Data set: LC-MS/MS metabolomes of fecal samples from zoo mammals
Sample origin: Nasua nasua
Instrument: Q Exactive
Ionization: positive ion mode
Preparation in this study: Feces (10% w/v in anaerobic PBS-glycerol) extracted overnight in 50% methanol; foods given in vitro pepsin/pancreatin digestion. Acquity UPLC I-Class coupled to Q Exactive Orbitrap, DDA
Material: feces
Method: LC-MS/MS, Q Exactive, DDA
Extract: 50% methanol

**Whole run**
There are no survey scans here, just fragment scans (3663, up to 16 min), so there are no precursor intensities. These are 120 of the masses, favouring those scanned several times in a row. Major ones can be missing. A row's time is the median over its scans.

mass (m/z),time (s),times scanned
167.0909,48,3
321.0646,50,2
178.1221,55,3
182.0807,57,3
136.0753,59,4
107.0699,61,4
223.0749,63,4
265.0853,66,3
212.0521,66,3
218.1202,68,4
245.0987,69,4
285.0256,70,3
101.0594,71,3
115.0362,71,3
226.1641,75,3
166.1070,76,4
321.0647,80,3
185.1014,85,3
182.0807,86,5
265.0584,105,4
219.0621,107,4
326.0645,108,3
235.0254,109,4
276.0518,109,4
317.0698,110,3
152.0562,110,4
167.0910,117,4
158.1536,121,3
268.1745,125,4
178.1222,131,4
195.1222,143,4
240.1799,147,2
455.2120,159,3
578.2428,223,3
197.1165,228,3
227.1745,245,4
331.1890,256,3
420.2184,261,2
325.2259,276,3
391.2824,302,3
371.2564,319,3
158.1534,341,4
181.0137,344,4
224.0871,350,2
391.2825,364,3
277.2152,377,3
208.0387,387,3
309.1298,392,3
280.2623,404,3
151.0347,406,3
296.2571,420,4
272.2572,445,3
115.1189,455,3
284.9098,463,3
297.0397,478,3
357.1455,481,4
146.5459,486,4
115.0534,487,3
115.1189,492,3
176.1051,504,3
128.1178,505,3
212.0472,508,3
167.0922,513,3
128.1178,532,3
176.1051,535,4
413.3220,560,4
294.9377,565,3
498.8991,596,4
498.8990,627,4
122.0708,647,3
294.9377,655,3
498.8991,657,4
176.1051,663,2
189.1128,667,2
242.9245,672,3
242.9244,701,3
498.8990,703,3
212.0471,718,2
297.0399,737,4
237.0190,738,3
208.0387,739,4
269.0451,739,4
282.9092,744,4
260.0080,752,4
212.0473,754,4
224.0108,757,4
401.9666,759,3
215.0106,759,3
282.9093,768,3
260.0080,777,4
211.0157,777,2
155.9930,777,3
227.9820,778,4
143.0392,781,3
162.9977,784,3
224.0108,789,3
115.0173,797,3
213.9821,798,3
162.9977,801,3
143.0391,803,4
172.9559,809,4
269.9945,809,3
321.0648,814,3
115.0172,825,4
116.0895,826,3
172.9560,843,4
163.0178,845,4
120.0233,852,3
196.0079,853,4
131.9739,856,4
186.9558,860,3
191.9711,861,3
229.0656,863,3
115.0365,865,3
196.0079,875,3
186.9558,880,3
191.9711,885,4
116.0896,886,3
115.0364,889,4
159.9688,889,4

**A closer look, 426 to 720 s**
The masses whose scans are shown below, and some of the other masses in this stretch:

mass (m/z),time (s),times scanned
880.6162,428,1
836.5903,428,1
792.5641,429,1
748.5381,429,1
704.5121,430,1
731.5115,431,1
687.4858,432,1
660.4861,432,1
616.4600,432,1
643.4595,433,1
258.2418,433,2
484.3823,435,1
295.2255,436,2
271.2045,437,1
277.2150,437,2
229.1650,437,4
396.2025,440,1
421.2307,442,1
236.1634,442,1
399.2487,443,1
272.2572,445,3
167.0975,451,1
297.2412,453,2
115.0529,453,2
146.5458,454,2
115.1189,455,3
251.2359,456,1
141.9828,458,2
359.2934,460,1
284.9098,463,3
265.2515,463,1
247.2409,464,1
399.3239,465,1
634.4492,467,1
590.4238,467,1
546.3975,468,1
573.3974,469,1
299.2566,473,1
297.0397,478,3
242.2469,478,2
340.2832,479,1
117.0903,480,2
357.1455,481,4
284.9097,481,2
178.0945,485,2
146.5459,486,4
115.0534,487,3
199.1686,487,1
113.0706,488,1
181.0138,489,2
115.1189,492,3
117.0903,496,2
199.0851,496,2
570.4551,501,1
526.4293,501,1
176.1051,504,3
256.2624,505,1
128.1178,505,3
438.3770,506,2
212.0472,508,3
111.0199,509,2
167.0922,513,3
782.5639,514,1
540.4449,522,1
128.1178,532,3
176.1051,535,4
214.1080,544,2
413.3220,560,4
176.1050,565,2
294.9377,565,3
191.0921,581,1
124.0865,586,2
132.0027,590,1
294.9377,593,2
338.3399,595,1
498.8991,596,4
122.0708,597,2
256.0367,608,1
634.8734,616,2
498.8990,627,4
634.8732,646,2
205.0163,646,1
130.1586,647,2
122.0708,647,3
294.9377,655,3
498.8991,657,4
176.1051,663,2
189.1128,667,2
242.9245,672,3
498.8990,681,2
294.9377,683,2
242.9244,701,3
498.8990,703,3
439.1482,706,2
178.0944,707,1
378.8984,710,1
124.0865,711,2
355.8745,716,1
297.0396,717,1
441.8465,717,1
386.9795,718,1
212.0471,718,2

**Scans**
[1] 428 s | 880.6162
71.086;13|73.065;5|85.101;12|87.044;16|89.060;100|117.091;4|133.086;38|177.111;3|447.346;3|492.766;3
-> Likely formula C42H86O17 ([M+NH4]+, ion C42H90NO17+).
Structure candidates for C42H86O17 [M+NH4]+, most likely first: CCCCCCCCCCOCCOCCOCCOCCOCCOCCOCCOCCOCCOCCOCCOCCOCCOCCOCCOCCO, p=0.47 | not listed, p=0.53
Peaks: 71.086: C5H11+ | 73.065: C4H9O+ | 85.101: C6H13+ | 87.044: C4H7O2+ | 89.060: C4H9O2+ | 117.091: C6H13O2+ | 133.086: C6H13O3+

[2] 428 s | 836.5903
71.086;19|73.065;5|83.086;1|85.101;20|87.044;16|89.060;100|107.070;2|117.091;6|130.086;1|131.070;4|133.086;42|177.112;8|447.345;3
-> Likely formula C40H82O16 ([M+NH4]+, ion C40H86NO16+). Likely class: Organooxygen compounds.
Structure candidates for C40H82O16 [M+NH4]+, most likely first: CCCCCCCCCCOCCOCCOCCOCCOCCOCCOCCOCCOCCOCCOCCOCCOCCOCCOCCO, p=0.48 | not listed, p=0.52
Peaks: 71.086: C5H11+ | 73.065: C4H9O+ | 85.101: C6H13+ | 87.044: C4H7O2+ | 89.060: C4H9O2+ | 117.091: C6H13O2+ | 133.086: C6H13O3+ | 177.112: C8H17O4+

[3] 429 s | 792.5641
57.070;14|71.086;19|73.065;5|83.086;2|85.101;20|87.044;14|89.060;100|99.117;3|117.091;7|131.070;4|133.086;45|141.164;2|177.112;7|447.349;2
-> [M+NH4]+ of C38H78O15; probably CCCCCCCCCCOCCOCCOCCOCCOCCOCCOCCOCCOCCOCCOCCOCCOCCOCCO or a near isomer. Likely class: Organooxygen compounds.
Peaks: 57.070: C4H9+ | 71.086: C5H11+ | 73.065: C4H9O+ | 85.101: C6H13+ | 87.044: C4H7O2+ | 89.060: C4H9O2+ | 117.091: C6H13O2+ | 131.070: C6H11O3+ | 133.086: C6H13O3+ | 177.112: C8H17O4+

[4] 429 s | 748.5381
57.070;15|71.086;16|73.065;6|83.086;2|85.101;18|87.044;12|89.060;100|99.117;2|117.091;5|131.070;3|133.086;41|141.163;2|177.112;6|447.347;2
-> [M+NH4]+ of C36H74O14; a weak lead is CCCCCCCCCCOCCOCCOCCOCCOCCOCCOCCOCCOCCOCCOCCOCCOCCO or something close to it. Likely class: Organooxygen compounds.
Peaks: 57.070: C4H9+ | 71.086: C5H11+ | 73.065: C4H9O+ | 85.101: C6H13+ | 87.044: C4H7O2+ | 89.060: C4H9O2+ | 117.091: C6H13O2+ | 133.086: C6H13O3+ | 177.112: C8H17O4+

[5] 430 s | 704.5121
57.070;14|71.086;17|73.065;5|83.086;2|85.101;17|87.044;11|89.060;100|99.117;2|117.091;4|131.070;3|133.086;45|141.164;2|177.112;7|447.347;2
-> [M+NH4]+ of C34H70O13; a weak lead is CCCCCCCCCCOCCOCCOCCOCCOCCOCCOCCOCCOCCOCCOCCOCCO or something close to it. Likely class: Organooxygen compounds.
Peaks: 57.070: C4H9+ | 71.086: C5H11+ | 73.065: C4H9O+ | 85.101: C6H13+ | 87.044: C4H7O2+ | 89.060: C4H9O2+ | 117.091: C6H13O2+ | 133.086: C6H13O3+ | 177.112: C8H17O4+

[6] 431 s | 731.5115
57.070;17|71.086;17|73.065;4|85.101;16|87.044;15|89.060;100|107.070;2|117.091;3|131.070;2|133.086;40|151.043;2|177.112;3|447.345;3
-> Elutes with scan 4, and together they fit one molecule, C36H74O14, as [M+NH4]+ there and [M+H]+ here. That would make the ion C36H75O14+.
Structure candidates for C36H74O14 [M+H]+, most likely first: CCCCCCCCCCOCCOCCOCCOCCOCCOCCOCCOCCOCCOCCOCCOCCOCCO, p=0.48 | not listed, p=0.52
Peaks: 57.070: C4H9+ | 71.086: C5H11+ | 85.101: C6H13+ | 87.044: C4H7O2+ | 89.060: C4H9O2+ | 133.086: C6H13O3+

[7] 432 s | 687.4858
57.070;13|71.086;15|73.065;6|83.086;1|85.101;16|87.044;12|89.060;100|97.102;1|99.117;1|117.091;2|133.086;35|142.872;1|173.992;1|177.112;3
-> Comes out with scan 5, and together they fit one molecule, C34H70O13, as [M+NH4]+ there and [M+H]+ here. So this ion is probably C34H71O13+.
Peaks: 57.070: C4H9+ | 71.086: C5H11+ | 73.065: C4H9O+ | 85.101: C6H13+ | 87.044: C4H7O2+ | 89.060: C4H9O2+ | 133.086: C6H13O3+

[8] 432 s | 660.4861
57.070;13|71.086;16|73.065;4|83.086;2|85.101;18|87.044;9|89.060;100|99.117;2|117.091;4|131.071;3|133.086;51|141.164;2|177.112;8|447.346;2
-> [M+NH4]+ of C32H66O12; a weak lead is CCCCCCCCCCOCCOCCOCCOCCOCCOCCOCCOCCOCCOCCOCCO or something close to it. Likely class: Organooxygen compounds.
Peaks: 57.070: C4H9+ | 71.086: C5H11+ | 85.101: C6H13+ | 87.044: C4H7O2+ | 89.060: C4H9O2+ | 117.091: C6H13O2+ | 133.086: C6H13O3+ | 177.112: C8H17O4+

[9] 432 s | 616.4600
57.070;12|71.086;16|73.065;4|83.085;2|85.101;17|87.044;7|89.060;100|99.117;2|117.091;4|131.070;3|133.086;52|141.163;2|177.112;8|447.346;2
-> Likely formula C30H62O11 ([M+NH4]+, ion C30H66NO11+). Likely class: Organooxygen compounds.
Structure candidates for C30H62O11 [M+NH4]+, most likely first: CCCCCCCCCCOCCOCCOCCOCCOCCOCCOCCOCCOCCOCCO, p=0.46 | not listed, p=0.54
Peaks: 57.070: C4H9+ | 71.086: C5H11+ | 73.065: C4H9O+ | 85.101: C6H13+ | 87.044: C4H7O2+ | 89.060: C4H9O2+ | 117.091: C6H13O2+ | 133.086: C6H13O3+ | 177.112: C8H17O4+

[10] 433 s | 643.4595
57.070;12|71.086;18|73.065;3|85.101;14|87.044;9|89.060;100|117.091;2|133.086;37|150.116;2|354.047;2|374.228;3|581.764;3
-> Comes out with scan 8, and together they fit one molecule, C32H66O12, as [M+NH4]+ there and [M+H]+ here. The ion is then C32H67O12+.
Peaks: 57.070: C4H9+ | 71.086: C5H11+ | 85.101: C6H13+ | 87.044: C4H7O2+ | 89.060: C4H9O2+ | 133.086: C6H13O3+

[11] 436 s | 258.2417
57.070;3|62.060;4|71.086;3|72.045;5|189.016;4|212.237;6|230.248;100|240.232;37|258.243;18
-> Likely formula C15H31NO2 ([M+H]+, ion C15H32NO2+). Likely class: Carboxylic acids and derivatives.
Structure candidates for C15H31NO2 [M+H]+, most likely first: CCCCCCCCCCCCN(C=O)CCO (in silico), p=0.20 | not listed, p=0.80
Peaks: 62.060: C2H8NO+ | 72.045: C3H6NO+ | 212.237: C14H30N+ (CH2O2 lost) | 230.248: C14H32NO+ (CO lost) | 240.232: C15H30NO+ (H2O lost) | 258.243: C15H32NO2+ precursor

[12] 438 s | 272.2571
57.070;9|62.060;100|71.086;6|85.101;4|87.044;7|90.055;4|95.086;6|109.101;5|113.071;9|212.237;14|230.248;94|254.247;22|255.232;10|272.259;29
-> N-acylethanolamine; NAE 14:0; C16H33NO2; [M+H]+.
Peaks: 57.070: C4H9+ | 62.060: C2H8NO+ | 71.086: C5H11+ | 87.044: C4H7O2+ | 95.086: C7H11+ | 109.101: C8H13+ | 212.237: C14H30N+ (C2H4O2 lost) | 230.248: C14H32NO+ (C2H2O lost) | 254.247: C16H32NO+ (H2O lost) | 255.232: C16H31O2+ (NH3 lost) | 272.259: C16H34NO2+ precursor

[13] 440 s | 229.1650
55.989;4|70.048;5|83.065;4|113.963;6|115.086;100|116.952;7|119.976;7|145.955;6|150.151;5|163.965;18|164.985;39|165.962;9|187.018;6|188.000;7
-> The ion is C10H21N4O2+.
Peaks: 115.086: C5H11N2O+

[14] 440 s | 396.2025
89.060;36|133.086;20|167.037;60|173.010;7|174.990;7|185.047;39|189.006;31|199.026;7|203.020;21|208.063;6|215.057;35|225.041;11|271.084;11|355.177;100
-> Fragments with one fitting formula: 133.086 C6H13O3+, 89.060 C4H9O2+. Often a marker: 133.086 (polyethylene glycol unit), 89.060 (polyethylene glycol unit); isomers are possible.

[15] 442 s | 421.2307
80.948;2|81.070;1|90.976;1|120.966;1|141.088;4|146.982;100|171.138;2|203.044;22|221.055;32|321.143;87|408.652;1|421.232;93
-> Likely formula C18H39O7P ([M+Na]+, ion C18H39NaO7P+).
Structure candidates for C18H39O7P [M+Na]+, most likely first: Tri(butoxyethyl)phosphate, CCCCOCCOP(=O)(OCCOCCCC)OCCOCCCC, p=0.17 | not listed, p=0.83
Peaks: 141.088: C6H14NaO2+ | 146.982: C2H5NaO4P+ | 203.044: C6H13NaO4P+ | 221.055: C6H15NaO5P+ | 321.143: C12H27NaO6P+ | 421.232: C18H39NaO7P+ precursor

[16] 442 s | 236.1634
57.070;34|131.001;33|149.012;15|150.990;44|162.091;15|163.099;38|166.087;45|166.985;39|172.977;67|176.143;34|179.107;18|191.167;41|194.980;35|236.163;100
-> Tentative composition C14H22NO2+.

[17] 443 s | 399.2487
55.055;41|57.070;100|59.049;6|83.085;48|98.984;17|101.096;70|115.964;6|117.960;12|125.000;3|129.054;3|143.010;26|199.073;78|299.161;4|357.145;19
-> Comes out with scan 15, and the two masses fit one molecule, C18H39O7P, as [M+Na]+ there and [M+H]+ here. Neutral formula C18H39O7P ([M+H]+); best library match Tri(butoxyethyl)phosphate, SMILES CCCCOCCOP(=O)(OCCOCCCC)OCCOCCCC.
Peaks: 55.055: C4H7+ | 57.070: C4H9+ | 59.049: C3H7O+ | 83.085: C6H11+ | 98.984: H4O4P+ | 101.096: C6H13O+ | 125.000: C2H6O4P+ | 143.010: C2H8O5P+ | 199.073: C6H16O5P+ | 299.161: C12H28O6P+

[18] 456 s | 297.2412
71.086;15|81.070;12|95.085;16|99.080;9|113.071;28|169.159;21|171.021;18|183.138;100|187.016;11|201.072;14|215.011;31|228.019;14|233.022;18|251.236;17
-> The ion is C18H33O3+.
Peaks: 71.086: C5H11+ | 81.070: C6H9+ | 95.085: C7H11+ | 99.080: C6H11O+ | 169.159: C11H21O+ | 183.138: C11H19O2+ | 251.236: C17H31O+ (CH2O2 lost)

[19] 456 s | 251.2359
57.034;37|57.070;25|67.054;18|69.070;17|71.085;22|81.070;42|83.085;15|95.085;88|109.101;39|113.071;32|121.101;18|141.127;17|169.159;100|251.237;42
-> The ion is C17H31O+. Likely class: Organooxygen compounds.
Peaks: 57.034: C3H5O+ | 57.070: C4H9+ | 67.054: C5H7+ | 69.070: C5H9+ | 71.085: C5H11+ | 81.070: C6H9+ | 83.085: C6H11+ | 95.085: C7H11+ | 109.101: C8H13+ | 121.101: C9H13+ | 141.127: C9H17O+ | 169.159: C11H21O+ (C6H10 lost) | 251.237: C17H31O+ precursor

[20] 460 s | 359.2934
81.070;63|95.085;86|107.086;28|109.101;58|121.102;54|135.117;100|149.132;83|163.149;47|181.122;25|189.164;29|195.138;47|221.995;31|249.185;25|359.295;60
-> Neutral formula C24H40O3 ([M+H-H2O]+); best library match Lithocholic acid, SMILES CC(CCC(=O)O)C1CCC2C3CCC4CC(O)CCC4(C)C3CCC12C. Belongs to Lipids and lipid-like molecules / Steroids and steroid derivatives.
Peaks: 81.070: C6H9+ | 95.085: C7H11+ | 107.086: C8H11+ | 109.101: C8H13+ | 121.102: C9H13+ | 135.117: C10H15+ | 149.132: C11H17+ | 163.149: C12H19+ | 181.122: C11H17O2+ | 189.164: C14H21+ | 195.138: C12H19O2+ | 249.185: C16H25O2+ | 359.295: C24H39O2+ precursor

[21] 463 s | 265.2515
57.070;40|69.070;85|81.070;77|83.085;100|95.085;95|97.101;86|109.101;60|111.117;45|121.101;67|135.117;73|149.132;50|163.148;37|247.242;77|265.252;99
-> Lipid FA 18:1 (C18H34O2, [M+H-H2O]+), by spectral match. The chain is known only by its carbons and double bonds.
Peaks: 57.070: C4H9+ | 69.070: C5H9+ | 81.070: C6H9+ | 83.085: C6H11+ | 95.085: C7H11+ | 97.101: C7H13+ | 109.101: C8H13+ | 111.117: C8H15+ | 121.101: C9H13+ | 135.117: C10H15+ | 149.132: C11H17+ | 163.148: C12H19+ | 247.242: C18H31+ (H2O lost) | 265.252: C18H33O+ precursor

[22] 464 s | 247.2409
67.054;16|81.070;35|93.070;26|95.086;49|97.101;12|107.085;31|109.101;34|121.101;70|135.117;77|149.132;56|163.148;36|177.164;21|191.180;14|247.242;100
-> Elutes with scan 21, and the two masses fit one molecule, C18H34O2, as [M+H-H2O]+ there and [M+H-2H2O]+ here. The ion is then C18H31+.
Peaks: 67.054: C5H7+ | 81.070: C6H9+ | 93.070: C7H9+ | 95.086: C7H11+ | 97.101: C7H13+ | 107.085: C8H11+ | 109.101: C8H13+ | 121.101: C9H13+ | 135.117: C10H15+ | 149.132: C11H17+ (C7H14 lost) | 163.148: C12H19+ (C6H12 lost) | 177.164: C13H21+ (C5H10 lost) | 191.180: C14H23+ (C4H8 lost) | 247.242: C18H31+ precursor

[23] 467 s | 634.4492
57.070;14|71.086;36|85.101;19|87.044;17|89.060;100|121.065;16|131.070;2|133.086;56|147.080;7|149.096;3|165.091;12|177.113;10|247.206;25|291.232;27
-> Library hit: Nonoxynol-9; C33H60O10; [M+NH4]+; CCCCCCCCCc1ccc(OCCOCCOCCOCCOCCOCCOCCOCCOCCO)cc1. Belongs to Benzenoids / Phenol ethers.
Peaks: 57.070: C4H9+ | 71.086: C5H11+ | 85.101: C6H13+ | 87.044: C4H7O2+ | 89.060: C4H9O2+ | 121.065: C8H9O+ | 131.070: C6H11O3+ | 133.086: C6H13O3+ | 147.080: C10H11O+ | 149.096: C10H13O+ | 165.091: C10H13O2+ | 177.113: C8H17O4+ | 247.206: C17H27O+ | 291.232: C19H31O2+

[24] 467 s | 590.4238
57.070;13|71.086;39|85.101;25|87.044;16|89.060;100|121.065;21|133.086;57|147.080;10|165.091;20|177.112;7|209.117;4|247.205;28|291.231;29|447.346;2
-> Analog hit: Nonoxynol-9 | CCCCCCCCCc1ccc(OCCOCCOCCOCCOCCOCCOCCOCCOCCO)cc1 | [M+NH4]+ | delta -44.0262 | -C2H4O. That gives C31H56O9 ([M+NH4]+).
Peaks: 57.070: C4H9+ | 71.086: C5H11+ | 85.101: C6H13+ | 87.044: C4H7O2+ | 121.065: C8H9O+ | 147.080: C10H11O+ | 165.091: C10H13O2+ | 209.117: C12H17O3+ | 247.205: C17H27O+ | 291.231: C19H31O2+

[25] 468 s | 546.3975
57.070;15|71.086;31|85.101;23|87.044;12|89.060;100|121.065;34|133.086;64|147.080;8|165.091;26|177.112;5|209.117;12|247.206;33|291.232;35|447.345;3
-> Likely formula C29H52O8 ([M+NH4]+, ion C29H56NO8+). Likely class: Phenol ethers.
Structure candidates for C29H52O8 [M+NH4]+, most likely first: CCCCCCCCCc1ccc(OCCOCCOCCOCCOCCOCCOCCO)cc1, p=0.49 | CCCCCCC(C)(C)c1ccc(OCCOCCOCCOCCOCCOCCOCCO)cc1, p=0.06 | CCC(C)CCC(CC)c1ccc(OCCOCCOCCOCCOCCOCCOCCO)cc1, p=0.05 | CC(C)CCCCCCc1ccc(OCCOCCOCCOCCOCCOCCOCCO)cc1, p=0.03 | not listed, p=0.37
Peaks: 57.070: C4H9+ | 71.086: C5H11+ | 85.101: C6H13+ | 87.044: C4H7O2+ | 121.065: C8H9O+ | 147.080: C10H11O+ | 165.091: C10H13O2+ | 209.117: C12H17O3+ | 247.206: C17H27O+ | 291.232: C19H31O2+

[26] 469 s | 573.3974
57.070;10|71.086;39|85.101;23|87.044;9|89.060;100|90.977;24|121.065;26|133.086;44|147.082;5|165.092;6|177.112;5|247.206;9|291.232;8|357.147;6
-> Appears at about the same time as scan 24, and together they fit one molecule, C31H56O9, as [M+NH4]+ there and [M+H]+ here. [M+H]+ of C31H56O9; a weak lead is CCCCCCCCCc1ccc(OCCOCCOCCOCCOCCOCCOCCOCCO)cc1 or something close to it. Likely class: Phenol ethers.
Structure candidates for C31H56O9 [M+H]+, most likely first: CCCCCCCCCc1ccc(OCCOCCOCCOCCOCCOCCOCCOCCO)cc1, p=0.36 | CCCCCCC(C)(C)c1ccc(OCCOCCOCCOCCOCCOCCOCCOCCO)cc1, p=0.04 | CCCCC(CCCC)c1ccc(OCCOCCOCCOCCOCCOCCOCCOCCO)cc1, p=0.03 | not listed, p=0.57
Peaks: 57.070: C4H9+ | 71.086: C5H11+ | 85.101: C6H13+ | 87.044: C4H7O2+ | 121.065: C8H9O+ | 165.092: C10H13O2+ | 247.206: C17H27O+ | 291.232: C19H31O2+

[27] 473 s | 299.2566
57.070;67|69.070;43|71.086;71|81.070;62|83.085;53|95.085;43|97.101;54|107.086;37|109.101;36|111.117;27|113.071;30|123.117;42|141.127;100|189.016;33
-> The ion is C18H35O3+. Likely class: Fatty Acyls.
Peaks: 57.070: C4H9+ | 69.070: C5H9+ | 71.086: C5H11+ | 81.070: C6H9+ | 83.085: C6H11+ | 95.085: C7H11+ | 97.101: C7H13+ | 107.086: C8H11+ | 109.101: C8H13+ | 111.117: C8H15+ | 123.117: C9H15+ | 141.127: C9H17O+

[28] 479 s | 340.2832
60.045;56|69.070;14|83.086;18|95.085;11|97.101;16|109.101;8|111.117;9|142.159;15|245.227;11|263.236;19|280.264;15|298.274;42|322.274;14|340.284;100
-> Likely formula C20H37NO3 ([M+H]+, ion C20H38NO3+). Likely class: Fatty Acyls.
Peaks: 60.045: C2H6NO+ | 69.070: C5H9+ | 83.086: C6H11+ | 95.085: C7H11+ | 97.101: C7H13+ | 109.101: C8H13+ | 111.117: C8H15+ | 142.159: C9H20N+ | 245.227: C18H29+ | 263.236: C18H31O+ (C2H7NO2 lost) | 280.264: C18H34NO+ (C2H4O2 lost) | 298.274: C18H36NO2+ (C2H2O lost) | 322.274: C20H36NO2+ (H2O lost) | 340.284: C20H38NO3+ precursor

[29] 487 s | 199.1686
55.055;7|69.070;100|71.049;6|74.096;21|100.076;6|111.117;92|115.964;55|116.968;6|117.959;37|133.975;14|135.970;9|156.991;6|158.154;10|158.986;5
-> The ion is C12H23O2+.
Peaks: 55.055: C4H7+ | 69.070: C5H9+ | 71.049: C4H7O+ | 111.117: C8H15+ (C4H8O2 lost)

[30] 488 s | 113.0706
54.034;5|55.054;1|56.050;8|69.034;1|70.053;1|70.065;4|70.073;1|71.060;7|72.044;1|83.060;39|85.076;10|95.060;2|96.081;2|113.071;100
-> The ion is C5H9N2O+.
Peaks: 54.034: C3H4N+ (C2H5NO lost) | 56.050: C3H6N+ (C2H3NO lost) | 70.065: C4H8N+ (HNCO lost) | 71.060: C3H7N2+ (C2H2O lost) | 83.060: C4H7N2+ (CH2O lost) | 85.076: C4H9N2+ (CO lost) | 95.060: C5H7N2+ (H2O lost) | 113.071: C5H9N2O+ precursor

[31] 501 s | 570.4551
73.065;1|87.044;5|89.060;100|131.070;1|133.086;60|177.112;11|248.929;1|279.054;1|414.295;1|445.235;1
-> Likely formula C29H60O9 ([M+NH4]+, ion C29H64NO9+). Likely class: Organooxygen compounds.
Structure candidates for C29H60O9 [M+NH4]+, most likely first: CCCCCCCCCCCC(C)OCCOCCOCCOCCOCCOCCOCCOCCO, p=0.26 | CCCCCCCCCCCCCOCCOCCOCCOCCOCCOCCOCCOCCO, p=0.14 | CCCCCCCCCCC(CC)OCCOCCOCCOCCOCCOCCOCCOCCO (in silico), p=0.04 | CCCCCCC(CCCCCC)OCCOCCOCCOCCOCCOCCOCCOCCO (in silico), p=0.03 | not listed, p=0.53
Peaks: 87.044: C4H7O2+ | 89.060: C4H9O2+ | 133.086: C6H13O3+ | 177.112: C8H17O4+

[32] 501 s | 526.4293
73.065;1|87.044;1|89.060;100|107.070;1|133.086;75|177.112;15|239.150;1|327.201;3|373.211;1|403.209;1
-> Likely formula C27H56O8 ([M+NH4]+, ion C27H60NO8+). Likely class: Organooxygen compounds.
Structure candidates for C27H56O8 [M+NH4]+, most likely first: CCCCCCCCCCCCCOCCOCCOCCOCCOCCOCCOCCO, p=0.19 | CCCCCCCCCCCC(C)OCCOCCOCCOCCOCCOCCOCCO (in silico), p=0.10 | not listed, p=0.71

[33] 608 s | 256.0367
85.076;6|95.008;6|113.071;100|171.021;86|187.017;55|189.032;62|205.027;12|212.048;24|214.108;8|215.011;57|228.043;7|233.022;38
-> Mass differences fit CO2 to 212.048. Fragments with one fitting formula: 113.071 C5H9N2O+.

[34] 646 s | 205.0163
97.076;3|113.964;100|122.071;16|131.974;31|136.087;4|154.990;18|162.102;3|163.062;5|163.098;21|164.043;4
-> Reads as inorganic or metal-containing ion.

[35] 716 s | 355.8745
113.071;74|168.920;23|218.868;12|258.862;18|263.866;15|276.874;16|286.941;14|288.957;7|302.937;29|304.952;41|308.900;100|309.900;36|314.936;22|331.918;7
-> Reads as inorganic or metal-containing ion.

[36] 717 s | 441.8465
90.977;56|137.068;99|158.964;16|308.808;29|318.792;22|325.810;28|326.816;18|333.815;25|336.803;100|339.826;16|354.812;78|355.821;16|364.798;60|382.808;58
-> Reads as inorganic or metal-containing ion.

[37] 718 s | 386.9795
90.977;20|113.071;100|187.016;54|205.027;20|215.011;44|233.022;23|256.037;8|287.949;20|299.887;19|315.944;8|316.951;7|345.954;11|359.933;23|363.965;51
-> Fragments with one fitting formula: 113.071 C5H9N2O+.

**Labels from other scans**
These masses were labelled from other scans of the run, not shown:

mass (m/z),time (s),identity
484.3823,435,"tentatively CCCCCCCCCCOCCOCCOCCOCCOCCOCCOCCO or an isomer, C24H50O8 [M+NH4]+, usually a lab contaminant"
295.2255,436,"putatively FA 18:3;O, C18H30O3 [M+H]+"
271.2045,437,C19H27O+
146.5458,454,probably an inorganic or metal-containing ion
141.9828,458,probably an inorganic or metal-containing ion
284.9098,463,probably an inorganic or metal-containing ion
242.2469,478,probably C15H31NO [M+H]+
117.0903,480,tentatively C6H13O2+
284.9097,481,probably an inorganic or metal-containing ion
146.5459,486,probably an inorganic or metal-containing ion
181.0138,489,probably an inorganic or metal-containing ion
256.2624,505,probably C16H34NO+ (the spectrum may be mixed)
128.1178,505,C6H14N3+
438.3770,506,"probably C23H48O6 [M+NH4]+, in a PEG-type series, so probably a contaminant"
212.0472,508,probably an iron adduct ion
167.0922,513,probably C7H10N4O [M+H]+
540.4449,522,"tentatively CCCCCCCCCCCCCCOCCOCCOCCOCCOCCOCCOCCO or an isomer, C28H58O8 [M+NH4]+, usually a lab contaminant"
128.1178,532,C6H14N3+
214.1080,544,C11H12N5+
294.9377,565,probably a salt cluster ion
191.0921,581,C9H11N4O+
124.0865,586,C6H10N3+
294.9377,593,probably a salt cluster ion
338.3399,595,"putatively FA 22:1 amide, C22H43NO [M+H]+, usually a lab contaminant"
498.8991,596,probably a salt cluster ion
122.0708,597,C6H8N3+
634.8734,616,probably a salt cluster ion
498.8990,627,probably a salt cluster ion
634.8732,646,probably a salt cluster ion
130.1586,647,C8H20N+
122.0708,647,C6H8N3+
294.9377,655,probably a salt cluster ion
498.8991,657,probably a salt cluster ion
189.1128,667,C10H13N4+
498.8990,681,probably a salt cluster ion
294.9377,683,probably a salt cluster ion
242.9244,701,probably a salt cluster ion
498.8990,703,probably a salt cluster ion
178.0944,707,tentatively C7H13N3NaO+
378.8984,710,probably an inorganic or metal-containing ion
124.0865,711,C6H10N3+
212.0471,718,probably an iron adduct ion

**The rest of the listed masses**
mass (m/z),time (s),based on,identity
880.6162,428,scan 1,"probably C42H86O17 [M+NH4]+, in a PEG-type series, so probably a contaminant"
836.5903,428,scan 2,"probably C40H82O16 [M+NH4]+, in a PEG-type series, so probably a contaminant"
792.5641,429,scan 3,"likely CCCCCCCCCCOCCOCCOCCOCCOCCOCCOCCOCCOCCOCCOCCOCCOCCOCCO or an isomer, C38H78O15 [M+NH4]+, usually a lab contaminant"
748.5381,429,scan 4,"tentatively CCCCCCCCCCOCCOCCOCCOCCOCCOCCOCCOCCOCCOCCOCCOCCOCCO or an isomer, C36H74O14 [M+NH4]+, usually a lab contaminant"
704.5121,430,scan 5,"tentatively CCCCCCCCCCOCCOCCOCCOCCOCCOCCOCCOCCOCCOCCOCCOCCO or an isomer, C34H70O13 [M+NH4]+, usually a lab contaminant"
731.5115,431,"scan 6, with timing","probably [M+H]+ of the molecule that gives 748.5381 (C36H74O14), usually a lab contaminant"
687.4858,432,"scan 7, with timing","probably [M+H]+ of the molecule that gives 704.5121 (C34H70O13), usually a lab contaminant"
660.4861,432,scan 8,"tentatively CCCCCCCCCCOCCOCCOCCOCCOCCOCCOCCOCCOCCOCCOCCO or an isomer, C32H66O12 [M+NH4]+, usually a lab contaminant"
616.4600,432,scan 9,"probably C30H62O11 [M+NH4]+, in a PEG-type series, so probably a contaminant"
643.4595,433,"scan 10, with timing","probably [M+H]+ of the molecule that gives 660.4861 (tentatively CCCCCCCCCCOCCOCCOCCOCCOCCOCCOCCOCCOCCOCCOCCO or an isomer), usually a lab contaminant"
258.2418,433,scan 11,probably C15H31NO2 [M+H]+
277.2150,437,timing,probably [M+H-H2O]+ of the molecule that gives 295.2255 (putatively FA 18:3;O)
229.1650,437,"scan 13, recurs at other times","C10H21N4O2+ (perhaps background, or a peak's tail)"
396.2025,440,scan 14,not assigned
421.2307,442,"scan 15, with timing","probably [M+Na]+ of the molecule that gives 399.2487 (putatively Tri(butoxyethyl)phosphate), usually a lab contaminant"
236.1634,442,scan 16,tentatively C14H22NO2+
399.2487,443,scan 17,"putatively Tri(butoxyethyl)phosphate, C18H39O7P [M+H]+, usually a lab contaminant"
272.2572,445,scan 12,"NAE 14:0, C16H33NO2 [M+H]+"
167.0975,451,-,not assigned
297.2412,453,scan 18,C18H33O3+
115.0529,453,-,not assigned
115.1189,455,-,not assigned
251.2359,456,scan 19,C17H31O+
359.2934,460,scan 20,"putatively Lithocholic acid, C24H40O3 [M+H-H2O]+"
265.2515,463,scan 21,"putatively FA 18:1, C18H34O2 [M+H-H2O]+"
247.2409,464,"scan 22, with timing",probably [M+H-2H2O]+ of the molecule that gives 265.2515 (putatively FA 18:1)
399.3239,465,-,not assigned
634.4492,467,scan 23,"putatively Nonoxynol-9, C33H60O10 [M+NH4]+, usually a lab contaminant"
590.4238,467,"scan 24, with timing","probably [M+NH4]+ of the molecule that gives 573.3974 (tentatively CCCCCCCCCc1ccc(OCCOCCOCCOCCOCCOCCOCCOCCO)cc1 or an isomer), usually a lab contaminant"
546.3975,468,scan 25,"probably C29H52O8 [M+NH4]+, in a PEG-type series, so probably a contaminant"
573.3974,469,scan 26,"tentatively CCCCCCCCCc1ccc(OCCOCCOCCOCCOCCOCCOCCOCCO)cc1 or an isomer, C31H56O9 [M+H]+, usually a lab contaminant"
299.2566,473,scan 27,C18H35O3+
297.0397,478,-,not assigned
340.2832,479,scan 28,probably C20H37NO3 [M+H]+
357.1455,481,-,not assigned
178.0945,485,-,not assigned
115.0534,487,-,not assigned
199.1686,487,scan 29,C12H23O2+
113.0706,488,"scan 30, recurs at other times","C5H9N2O+ (perhaps background, or a peak's tail)"
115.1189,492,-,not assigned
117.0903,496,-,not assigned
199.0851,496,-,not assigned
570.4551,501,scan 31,"probably C29H60O9 [M+NH4]+, in a PEG-type series, so probably a contaminant"
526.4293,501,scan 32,"probably C27H56O8 [M+NH4]+, in a PEG-type series, so probably a contaminant"
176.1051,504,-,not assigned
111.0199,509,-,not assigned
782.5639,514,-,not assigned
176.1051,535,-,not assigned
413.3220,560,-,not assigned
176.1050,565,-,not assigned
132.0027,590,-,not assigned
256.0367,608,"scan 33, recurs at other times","not assigned (perhaps background, or a peak's tail)"
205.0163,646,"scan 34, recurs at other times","probably an inorganic or metal-containing ion (perhaps background, or a peak's tail)"
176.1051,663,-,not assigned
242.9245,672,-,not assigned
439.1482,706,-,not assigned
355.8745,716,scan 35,probably an inorganic or metal-containing ion
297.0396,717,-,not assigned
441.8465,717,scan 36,probably an inorganic or metal-containing ion
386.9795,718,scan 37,not assigned

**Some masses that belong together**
- At 429 s, 2 masses probably come from one molecule, tentatively CCCCCCCCCCOCCOCCOCCOCCOCCOCCOCCOCCOCCOCCOCCOCCOCCO or an isomer (C36H74O14), usually a lab contaminant: 748.5381 [M+NH4]+ and 731.5115 [M+H]+.
- At 430 s, 2 masses probably come from one molecule, tentatively CCCCCCCCCCOCCOCCOCCOCCOCCOCCOCCOCCOCCOCCOCCOCCO or an isomer (C34H70O13), usually a lab contaminant: 704.5121 [M+NH4]+ and 687.4858 [M+H]+.
- At 432 s, 2 masses probably come from one molecule, tentatively CCCCCCCCCCOCCOCCOCCOCCOCCOCCOCCOCCOCCOCCOCCO or an isomer (C32H66O12), usually a lab contaminant: 660.4861 [M+NH4]+ and 643.4595 [M+H]+.
- At 436 s, 2 masses probably come from one molecule, putatively FA 18:3;O (C18H30O3): 295.2255 [M+H]+ and 277.2150 [M+H-H2O]+.
- At 443 s, 2 masses probably come from one molecule, putatively Tri(butoxyethyl)phosphate (C18H39O7P), usually a lab contaminant: 399.2487 [M+H]+ and 421.2307 [M+Na]+.
- At 463 s, 2 masses probably come from one molecule, putatively FA 18:1 (C18H34O2): 265.2515 [M+H-H2O]+ and 247.2409 [M+H-2H2O]+.
- At 469 s, 2 masses probably come from one molecule, tentatively CCCCCCCCCc1ccc(OCCOCCOCCOCCOCCOCCOCCOCCO)cc1 or an isomer (C31H56O9), usually a lab contaminant: 573.3974 [M+H]+ and 590.4238 [M+NH4]+.